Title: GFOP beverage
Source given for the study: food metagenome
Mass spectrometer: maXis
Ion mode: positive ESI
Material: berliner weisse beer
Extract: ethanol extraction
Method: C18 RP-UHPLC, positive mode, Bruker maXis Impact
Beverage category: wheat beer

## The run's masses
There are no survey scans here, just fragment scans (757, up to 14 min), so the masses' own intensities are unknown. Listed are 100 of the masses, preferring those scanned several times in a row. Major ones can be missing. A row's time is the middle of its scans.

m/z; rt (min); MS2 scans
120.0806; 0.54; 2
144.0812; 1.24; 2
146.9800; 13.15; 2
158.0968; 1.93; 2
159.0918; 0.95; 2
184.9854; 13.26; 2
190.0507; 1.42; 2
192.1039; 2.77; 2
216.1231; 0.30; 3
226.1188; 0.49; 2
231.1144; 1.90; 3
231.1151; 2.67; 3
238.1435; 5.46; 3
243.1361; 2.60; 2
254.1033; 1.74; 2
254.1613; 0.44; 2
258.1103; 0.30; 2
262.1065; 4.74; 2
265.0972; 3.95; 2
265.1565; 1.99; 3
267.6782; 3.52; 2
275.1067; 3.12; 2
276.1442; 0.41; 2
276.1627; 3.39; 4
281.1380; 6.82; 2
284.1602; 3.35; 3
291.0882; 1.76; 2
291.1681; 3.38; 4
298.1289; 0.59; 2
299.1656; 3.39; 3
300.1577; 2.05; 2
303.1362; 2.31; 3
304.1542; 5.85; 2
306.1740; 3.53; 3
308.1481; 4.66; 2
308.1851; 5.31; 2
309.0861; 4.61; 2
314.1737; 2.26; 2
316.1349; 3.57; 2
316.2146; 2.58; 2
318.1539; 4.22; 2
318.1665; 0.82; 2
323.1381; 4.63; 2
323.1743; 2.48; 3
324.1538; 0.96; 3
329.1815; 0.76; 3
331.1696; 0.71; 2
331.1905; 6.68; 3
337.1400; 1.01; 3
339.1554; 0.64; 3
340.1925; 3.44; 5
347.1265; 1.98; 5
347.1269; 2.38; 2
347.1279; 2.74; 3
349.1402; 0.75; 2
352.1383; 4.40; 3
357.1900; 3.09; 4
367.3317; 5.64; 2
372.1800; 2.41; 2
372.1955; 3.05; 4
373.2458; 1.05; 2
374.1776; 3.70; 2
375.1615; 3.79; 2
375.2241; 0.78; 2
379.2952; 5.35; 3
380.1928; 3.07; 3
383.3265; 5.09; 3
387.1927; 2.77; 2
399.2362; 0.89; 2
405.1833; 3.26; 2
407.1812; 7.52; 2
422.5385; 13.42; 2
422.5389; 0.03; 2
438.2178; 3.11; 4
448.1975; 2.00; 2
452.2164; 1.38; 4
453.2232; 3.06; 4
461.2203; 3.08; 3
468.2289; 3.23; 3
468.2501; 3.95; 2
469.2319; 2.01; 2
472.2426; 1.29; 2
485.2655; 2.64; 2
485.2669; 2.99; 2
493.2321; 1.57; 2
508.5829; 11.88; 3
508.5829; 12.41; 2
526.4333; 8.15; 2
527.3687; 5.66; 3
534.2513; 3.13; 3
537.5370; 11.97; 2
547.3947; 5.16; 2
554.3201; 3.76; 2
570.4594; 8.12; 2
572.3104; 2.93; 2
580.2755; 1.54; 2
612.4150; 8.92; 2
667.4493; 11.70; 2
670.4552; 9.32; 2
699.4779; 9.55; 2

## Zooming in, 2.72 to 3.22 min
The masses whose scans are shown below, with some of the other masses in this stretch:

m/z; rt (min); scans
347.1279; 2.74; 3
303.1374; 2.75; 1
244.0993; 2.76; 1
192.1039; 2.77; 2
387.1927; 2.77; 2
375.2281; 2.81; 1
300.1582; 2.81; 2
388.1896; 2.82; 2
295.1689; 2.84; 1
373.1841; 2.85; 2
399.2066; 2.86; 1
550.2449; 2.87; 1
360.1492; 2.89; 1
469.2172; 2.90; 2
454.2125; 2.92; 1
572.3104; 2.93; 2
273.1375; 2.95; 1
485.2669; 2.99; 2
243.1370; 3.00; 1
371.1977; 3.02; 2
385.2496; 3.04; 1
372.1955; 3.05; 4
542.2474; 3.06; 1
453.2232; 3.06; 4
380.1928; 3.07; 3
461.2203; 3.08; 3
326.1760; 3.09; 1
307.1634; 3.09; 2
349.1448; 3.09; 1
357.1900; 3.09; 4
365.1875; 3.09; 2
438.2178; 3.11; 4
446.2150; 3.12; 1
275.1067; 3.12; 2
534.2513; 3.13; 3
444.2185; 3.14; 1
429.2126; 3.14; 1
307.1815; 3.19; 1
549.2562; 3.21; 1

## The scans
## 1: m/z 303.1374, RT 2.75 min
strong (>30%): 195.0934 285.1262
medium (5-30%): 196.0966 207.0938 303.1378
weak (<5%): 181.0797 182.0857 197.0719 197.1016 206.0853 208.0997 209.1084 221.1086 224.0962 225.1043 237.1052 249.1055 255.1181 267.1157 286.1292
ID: Tentatively Aspergillspin B, OCC(O)C(O)CC(O)c1nccc2c1[nH]c1ccccc12 (C16H18N2O4, [M+H]+). Likely class: Harmala alkaloids.
Peak assignments: m/z 195.0934 C13H11N2+ (loss of C3H8O4) | m/z 225.1043 C14H13N2O+ (loss of C2H6O3) | m/z 285.1262 C16H17N2O3+ (loss of H2O)
Structure candidates for C16H18N2O4 [M+H]+, most likely first: Aspergillspin B, OCC(O)C(O)CC(O)c1nccc2c1[nH]c1ccccc12: 63% | none of these: 37%

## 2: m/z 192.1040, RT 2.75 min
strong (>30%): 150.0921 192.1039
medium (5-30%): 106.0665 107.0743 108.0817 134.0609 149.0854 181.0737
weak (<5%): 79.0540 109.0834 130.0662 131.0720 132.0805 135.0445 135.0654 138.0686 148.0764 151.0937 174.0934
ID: The ion is C11H14NO2+. Likely class: Pyridines and derivatives.
Peak assignments: m/z 106.0665 C7H8N+ (loss of C4H6O2) | m/z 108.0817 C7H10N+ (loss of C4H4O2) | m/z 132.0805 C9H10N+ (loss of C2H4O2) | m/z 134.0609 C8H8NO+ (loss of C3H6O) | m/z 135.0445 C8H7O2+ (loss of C3H7N) | m/z 150.0921 C9H12NO+ (loss of C2H2O) | m/z 192.1039 C11H14NO2+ (precursor)

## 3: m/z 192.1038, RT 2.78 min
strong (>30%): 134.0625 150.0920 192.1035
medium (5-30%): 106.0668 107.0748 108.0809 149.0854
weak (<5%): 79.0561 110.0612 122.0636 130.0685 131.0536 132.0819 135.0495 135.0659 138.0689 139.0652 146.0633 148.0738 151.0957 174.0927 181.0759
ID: Losses from the precursor: C2H2O to 150.0920. By mass alone: 108.0809 C7H10N+. No formula scored well. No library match.

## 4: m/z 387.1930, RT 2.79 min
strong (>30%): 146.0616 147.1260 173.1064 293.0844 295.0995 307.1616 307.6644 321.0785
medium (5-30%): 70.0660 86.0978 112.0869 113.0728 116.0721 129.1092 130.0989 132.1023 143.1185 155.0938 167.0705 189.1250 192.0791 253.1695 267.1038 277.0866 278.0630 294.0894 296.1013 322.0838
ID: By mass alone: 116.0721 C5H10NO2+, 86.0978 C5H12N+, 70.0660 C4H8N+. Possible markers: 86.0978 (leucine or isoleucine immonium). No formula scored well. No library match.

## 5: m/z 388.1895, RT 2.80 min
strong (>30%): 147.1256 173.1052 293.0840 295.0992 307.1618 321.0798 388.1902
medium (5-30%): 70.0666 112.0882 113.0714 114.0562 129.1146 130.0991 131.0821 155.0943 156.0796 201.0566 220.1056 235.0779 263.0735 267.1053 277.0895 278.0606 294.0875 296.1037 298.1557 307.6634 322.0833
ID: By mass alone: 147.1256 C5H15N4O+, 114.0562 C5H8NO2+, 113.0714 C5H9N2O+, 70.0666 C4H8N+. No formula scored well. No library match.

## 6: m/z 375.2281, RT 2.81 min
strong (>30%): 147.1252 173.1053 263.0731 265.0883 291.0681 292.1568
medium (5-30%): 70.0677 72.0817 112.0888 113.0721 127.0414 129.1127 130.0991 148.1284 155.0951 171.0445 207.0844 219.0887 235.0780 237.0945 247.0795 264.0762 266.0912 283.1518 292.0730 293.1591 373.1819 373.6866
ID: By mass alone: 147.1252 C5H15N4O+, 113.0721 C5H9N2O+, 72.0817 C4H10N+. No formula scored well. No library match.

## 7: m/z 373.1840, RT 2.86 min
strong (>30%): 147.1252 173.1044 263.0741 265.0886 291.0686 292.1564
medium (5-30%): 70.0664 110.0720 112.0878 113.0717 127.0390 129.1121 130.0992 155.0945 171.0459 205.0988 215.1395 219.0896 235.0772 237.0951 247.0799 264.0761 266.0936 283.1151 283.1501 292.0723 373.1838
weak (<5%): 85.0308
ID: By mass alone: 147.1252 C5H15N4O+, 129.1121 C5H13N4+, 113.0717 C5H9N2O+, 70.0664 C4H8N+. No formula scored well. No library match.

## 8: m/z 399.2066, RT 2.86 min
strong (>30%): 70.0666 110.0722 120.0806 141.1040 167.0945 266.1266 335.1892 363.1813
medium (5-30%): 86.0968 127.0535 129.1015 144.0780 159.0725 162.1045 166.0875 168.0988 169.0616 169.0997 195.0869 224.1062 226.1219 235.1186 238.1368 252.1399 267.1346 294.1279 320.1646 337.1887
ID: Losses from the precursor: CH2O2 + H2O to 335.1892. By mass alone: 86.0968 C5H12N+, 70.0666 C4H8N+. Possible markers: 70.0666 (proline immonium). No formula scored well. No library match.

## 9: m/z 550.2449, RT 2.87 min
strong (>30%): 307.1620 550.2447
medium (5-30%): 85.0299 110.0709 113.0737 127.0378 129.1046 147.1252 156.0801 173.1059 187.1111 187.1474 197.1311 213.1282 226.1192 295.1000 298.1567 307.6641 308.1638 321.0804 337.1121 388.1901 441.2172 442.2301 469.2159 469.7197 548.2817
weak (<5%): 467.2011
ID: Losses from the precursor: C6H10O5 to 388.1901. By mass alone: 147.1252 C5H15N4O+, 85.0299 C4H5O2+. No formula scored well. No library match.

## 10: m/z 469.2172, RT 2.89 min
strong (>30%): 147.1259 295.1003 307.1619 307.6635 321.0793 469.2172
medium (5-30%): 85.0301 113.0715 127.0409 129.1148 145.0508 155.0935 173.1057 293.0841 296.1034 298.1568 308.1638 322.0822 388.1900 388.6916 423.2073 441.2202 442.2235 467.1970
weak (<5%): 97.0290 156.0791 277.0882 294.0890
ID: Losses from the precursor: CO to 441.2202, C6H10O5 to 307.1619. By mass alone: 113.0715 C5H9N2O+. No formula scored well. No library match.

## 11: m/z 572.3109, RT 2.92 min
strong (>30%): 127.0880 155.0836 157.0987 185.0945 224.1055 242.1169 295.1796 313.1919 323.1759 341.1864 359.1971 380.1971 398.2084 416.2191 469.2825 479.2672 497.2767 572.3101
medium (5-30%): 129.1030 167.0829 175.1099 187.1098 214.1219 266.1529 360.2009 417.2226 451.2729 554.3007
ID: Likely formula C24H41N7O9 ([M+H]+, ion C24H42N7O9+). Likely class: Polypeptides.
Peak assignments: m/z 127.0880 C6H11N2O+ | m/z 129.1030 C6H13N2O+ | m/z 157.0987 C7H13N2O2+ | m/z 167.0829 C8H11N2O2+ | m/z 214.1219 C14H16NO+ | m/z 266.1529 C18H20NO+ | m/z 295.1796 C19H23N2O+ | m/z 313.1919 C19H25N2O2+ | m/z 359.1971 C20H27N2O4+ | m/z 380.1971 C22H26N3O3+ | m/z 398.2084 C22H28N3O4+ | m/z 416.2191 C22H30N3O5+ | m/z 451.2729 C19H39N4O8+ (loss of C5H3N3O) | m/z 479.2672 C20H39N4O9+ (loss of C4H3N3) | m/z 497.2767 C22H37N6O7+ (loss of C2H5NO2) | m/z 572.3101 C24H42N7O9+ (precursor)
Structure candidates for C24H41N7O9 [M+H]+, most likely first: CC(C)C(NC(=O)CN)C(=O)NCC(=O)N1CCCC1C(=O)NC(CO)C(=O)NC(C(=O)NCC(=O)O)C(C)C (in silico): 7% | CC(C)C(NC(=O)C(CO)NC(=O)CNC(=O)C1CCCN1C(=O)C(NC(=O)CN)C(C)C)C(=O)NCC(=O)O: 6% | none of these: 87%

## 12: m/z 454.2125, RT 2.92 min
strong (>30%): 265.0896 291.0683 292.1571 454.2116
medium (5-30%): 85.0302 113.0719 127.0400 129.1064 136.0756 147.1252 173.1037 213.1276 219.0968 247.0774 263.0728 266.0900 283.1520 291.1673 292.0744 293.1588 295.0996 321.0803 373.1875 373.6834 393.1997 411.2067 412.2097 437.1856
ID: Losses from the precursor: NH3 to 437.1856, HNCO to 411.2067, C6H10O5 to 292.1571. By mass alone: 147.1252 C5H15N4O+, 113.0719 C5H9N2O+. Tentative formulas, best first: C20H32N5O5S+, score 0.12. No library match.

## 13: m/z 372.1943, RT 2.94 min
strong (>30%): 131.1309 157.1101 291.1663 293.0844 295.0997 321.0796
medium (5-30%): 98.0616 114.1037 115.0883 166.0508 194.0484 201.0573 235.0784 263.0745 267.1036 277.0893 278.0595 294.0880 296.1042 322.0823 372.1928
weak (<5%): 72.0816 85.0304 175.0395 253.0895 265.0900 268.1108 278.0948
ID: Best ion formula, uncertain: C16H27N4O6+. The selected precursor is its M+1 isotope peak.

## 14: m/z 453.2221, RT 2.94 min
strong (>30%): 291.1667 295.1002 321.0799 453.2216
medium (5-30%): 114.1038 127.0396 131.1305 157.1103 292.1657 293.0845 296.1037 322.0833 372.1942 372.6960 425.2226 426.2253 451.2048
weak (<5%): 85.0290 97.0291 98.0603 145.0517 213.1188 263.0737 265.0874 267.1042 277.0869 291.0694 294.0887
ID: Losses from the precursor: C6H10O5 to 291.1667. By mass alone: 131.1305 C5H15N4+. No formula scored well. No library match.

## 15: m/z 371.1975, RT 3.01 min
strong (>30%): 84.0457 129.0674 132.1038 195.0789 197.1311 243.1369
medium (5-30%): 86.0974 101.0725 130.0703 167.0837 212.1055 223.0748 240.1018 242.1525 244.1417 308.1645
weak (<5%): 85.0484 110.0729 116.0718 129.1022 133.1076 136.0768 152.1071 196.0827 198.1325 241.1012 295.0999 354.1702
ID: Likely formula C16H26N4O6 ([M+H]+, ion C16H27N4O6+).
Peak assignments: m/z 84.0457 C4H6NO+ | m/z 86.0974 C5H12N+ | m/z 101.0725 C4H9N2O+ | m/z 129.0674 C5H9N2O2+ | m/z 212.1055 C14H14NO+ | m/z 240.1018 C15H14NO2+
Structure candidates for C16H26N4O6 [M+H]+, most likely first: CC(C)CC(NC(=O)C(CCC(N)=O)NC(=O)C1CCC(=O)N1)C(=O)O (in silico): 9% | CCC(C)C(NC(=O)C(CCC(N)=O)NC(=O)C1CCC(=O)N1)C(=O)O (in silico): 3% | none of these: 88%

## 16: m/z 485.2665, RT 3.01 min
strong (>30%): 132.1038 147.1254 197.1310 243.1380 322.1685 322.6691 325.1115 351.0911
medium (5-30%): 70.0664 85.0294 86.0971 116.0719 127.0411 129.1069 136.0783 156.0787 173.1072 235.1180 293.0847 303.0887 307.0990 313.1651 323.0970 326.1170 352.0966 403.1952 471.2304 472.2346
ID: By mass alone: 147.1254 C5H15N4O+, 116.0719 C5H10NO2+, 86.0971 C5H12N+, 85.0294 C4H5O2+, 70.0664 C4H8N+. Possible markers: 86.0971 (leucine or isoleucine immonium). No formula scored well. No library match.

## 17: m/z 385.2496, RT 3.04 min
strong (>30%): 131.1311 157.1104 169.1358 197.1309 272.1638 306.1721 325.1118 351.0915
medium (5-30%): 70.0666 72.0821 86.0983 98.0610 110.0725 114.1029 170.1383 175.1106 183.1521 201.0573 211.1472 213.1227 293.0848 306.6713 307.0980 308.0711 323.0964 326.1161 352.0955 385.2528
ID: By mass alone: 72.0821 C4H10N+, 70.0666 C4H8N+. Possible markers: 70.0666 (proline immonium). No formula scored well. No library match.

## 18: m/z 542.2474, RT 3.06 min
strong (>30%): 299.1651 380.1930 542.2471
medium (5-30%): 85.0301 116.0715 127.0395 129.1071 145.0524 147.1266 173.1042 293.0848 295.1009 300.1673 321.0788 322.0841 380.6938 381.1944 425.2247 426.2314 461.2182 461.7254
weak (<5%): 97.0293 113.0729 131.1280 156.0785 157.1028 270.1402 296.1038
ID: Losses from the precursor: C6H10O5 to 380.1930. By mass alone: 116.0715 C5H10NO2+. No formula scored well. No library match.

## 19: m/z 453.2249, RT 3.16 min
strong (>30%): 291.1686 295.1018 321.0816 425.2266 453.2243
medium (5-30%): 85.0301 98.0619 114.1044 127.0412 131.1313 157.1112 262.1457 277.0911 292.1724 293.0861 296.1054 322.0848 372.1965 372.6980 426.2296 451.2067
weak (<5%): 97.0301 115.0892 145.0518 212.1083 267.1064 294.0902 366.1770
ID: Losses from the precursor: CO to 425.2266, C6H10O5 to 291.1686. No formula scored well. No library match.

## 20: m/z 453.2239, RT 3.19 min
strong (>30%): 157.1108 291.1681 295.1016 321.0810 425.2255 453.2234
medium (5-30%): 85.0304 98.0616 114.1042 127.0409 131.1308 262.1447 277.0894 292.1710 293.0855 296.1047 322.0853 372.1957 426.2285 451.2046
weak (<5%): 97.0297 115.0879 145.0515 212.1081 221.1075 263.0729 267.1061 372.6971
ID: Losses from the precursor: CO to 425.2255, C6H10O5 to 291.1681. By mass alone: 98.0616 C5H8NO+. No formula scored well. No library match.

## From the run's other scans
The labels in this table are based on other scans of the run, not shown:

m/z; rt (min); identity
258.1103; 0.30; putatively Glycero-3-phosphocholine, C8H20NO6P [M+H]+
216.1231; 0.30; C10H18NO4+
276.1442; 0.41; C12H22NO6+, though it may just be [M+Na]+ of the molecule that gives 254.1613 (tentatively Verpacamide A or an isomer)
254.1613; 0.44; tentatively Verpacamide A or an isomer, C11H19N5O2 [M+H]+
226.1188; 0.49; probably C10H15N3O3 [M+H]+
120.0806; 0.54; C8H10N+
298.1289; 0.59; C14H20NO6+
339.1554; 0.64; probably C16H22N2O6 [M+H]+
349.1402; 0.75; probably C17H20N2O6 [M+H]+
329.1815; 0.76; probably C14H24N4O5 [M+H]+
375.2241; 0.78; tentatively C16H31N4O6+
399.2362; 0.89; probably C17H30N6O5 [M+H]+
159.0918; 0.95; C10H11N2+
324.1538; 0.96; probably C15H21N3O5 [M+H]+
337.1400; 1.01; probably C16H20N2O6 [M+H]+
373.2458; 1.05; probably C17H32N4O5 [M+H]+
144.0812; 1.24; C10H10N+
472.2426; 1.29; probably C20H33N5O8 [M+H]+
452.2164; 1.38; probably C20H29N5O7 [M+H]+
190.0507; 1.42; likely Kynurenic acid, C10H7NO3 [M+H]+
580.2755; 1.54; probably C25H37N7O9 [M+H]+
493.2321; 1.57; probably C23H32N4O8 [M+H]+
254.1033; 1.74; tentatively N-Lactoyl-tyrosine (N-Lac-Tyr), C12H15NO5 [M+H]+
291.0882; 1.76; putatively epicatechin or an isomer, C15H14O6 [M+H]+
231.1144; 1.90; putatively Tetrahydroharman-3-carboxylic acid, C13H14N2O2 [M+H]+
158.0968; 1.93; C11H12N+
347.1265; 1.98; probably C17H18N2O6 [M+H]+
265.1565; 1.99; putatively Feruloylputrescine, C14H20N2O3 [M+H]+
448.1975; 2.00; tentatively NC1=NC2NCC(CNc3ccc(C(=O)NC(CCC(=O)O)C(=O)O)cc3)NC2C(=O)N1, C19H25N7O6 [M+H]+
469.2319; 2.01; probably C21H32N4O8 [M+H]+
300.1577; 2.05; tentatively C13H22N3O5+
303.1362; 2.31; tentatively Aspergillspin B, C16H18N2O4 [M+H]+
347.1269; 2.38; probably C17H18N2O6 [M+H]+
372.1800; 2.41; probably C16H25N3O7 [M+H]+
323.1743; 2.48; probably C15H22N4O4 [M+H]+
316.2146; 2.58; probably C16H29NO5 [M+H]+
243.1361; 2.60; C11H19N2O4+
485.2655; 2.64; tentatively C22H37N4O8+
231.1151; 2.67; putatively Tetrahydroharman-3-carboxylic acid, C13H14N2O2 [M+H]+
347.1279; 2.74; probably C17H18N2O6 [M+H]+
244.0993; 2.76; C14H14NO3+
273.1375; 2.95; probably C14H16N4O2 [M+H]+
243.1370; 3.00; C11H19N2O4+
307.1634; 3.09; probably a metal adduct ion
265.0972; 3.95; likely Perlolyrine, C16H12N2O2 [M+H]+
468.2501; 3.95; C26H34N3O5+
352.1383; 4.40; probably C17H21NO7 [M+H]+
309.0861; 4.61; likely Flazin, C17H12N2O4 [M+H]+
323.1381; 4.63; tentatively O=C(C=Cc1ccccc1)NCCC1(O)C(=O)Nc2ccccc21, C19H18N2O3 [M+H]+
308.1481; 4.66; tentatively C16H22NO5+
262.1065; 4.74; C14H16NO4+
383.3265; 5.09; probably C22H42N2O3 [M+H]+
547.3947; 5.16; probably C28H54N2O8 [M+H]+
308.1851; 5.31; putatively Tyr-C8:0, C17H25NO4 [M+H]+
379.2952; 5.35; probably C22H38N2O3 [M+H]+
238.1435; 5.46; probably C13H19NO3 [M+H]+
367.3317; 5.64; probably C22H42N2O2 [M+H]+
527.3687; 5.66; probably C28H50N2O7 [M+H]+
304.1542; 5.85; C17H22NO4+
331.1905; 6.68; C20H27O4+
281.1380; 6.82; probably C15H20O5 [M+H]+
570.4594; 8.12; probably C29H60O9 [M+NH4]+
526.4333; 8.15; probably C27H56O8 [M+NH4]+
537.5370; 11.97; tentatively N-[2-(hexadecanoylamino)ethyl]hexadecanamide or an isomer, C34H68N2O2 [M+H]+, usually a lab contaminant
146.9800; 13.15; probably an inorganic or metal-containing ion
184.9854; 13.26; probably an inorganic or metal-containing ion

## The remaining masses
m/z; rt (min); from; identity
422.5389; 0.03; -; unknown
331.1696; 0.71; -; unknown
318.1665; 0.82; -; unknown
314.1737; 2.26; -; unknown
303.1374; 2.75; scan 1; tentatively Aspergillspin B, C16H18N2O4 [M+H]+
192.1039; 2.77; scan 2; C11H14NO2+
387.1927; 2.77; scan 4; unknown
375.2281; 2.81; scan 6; unknown
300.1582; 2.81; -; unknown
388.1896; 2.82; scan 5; unknown
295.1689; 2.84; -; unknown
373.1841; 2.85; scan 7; unknown
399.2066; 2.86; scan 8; unknown
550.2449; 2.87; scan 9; unknown
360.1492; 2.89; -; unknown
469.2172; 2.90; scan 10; unknown
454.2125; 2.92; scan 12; unknown
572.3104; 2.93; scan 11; probably C24H41N7O9 [M+H]+
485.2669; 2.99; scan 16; unknown
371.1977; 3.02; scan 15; probably C16H26N4O6 [M+H]+
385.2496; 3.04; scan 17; unknown
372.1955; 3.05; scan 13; perhaps an isotope peak of C16H27N4O6+
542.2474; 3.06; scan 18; unknown
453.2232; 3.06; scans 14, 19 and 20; unknown
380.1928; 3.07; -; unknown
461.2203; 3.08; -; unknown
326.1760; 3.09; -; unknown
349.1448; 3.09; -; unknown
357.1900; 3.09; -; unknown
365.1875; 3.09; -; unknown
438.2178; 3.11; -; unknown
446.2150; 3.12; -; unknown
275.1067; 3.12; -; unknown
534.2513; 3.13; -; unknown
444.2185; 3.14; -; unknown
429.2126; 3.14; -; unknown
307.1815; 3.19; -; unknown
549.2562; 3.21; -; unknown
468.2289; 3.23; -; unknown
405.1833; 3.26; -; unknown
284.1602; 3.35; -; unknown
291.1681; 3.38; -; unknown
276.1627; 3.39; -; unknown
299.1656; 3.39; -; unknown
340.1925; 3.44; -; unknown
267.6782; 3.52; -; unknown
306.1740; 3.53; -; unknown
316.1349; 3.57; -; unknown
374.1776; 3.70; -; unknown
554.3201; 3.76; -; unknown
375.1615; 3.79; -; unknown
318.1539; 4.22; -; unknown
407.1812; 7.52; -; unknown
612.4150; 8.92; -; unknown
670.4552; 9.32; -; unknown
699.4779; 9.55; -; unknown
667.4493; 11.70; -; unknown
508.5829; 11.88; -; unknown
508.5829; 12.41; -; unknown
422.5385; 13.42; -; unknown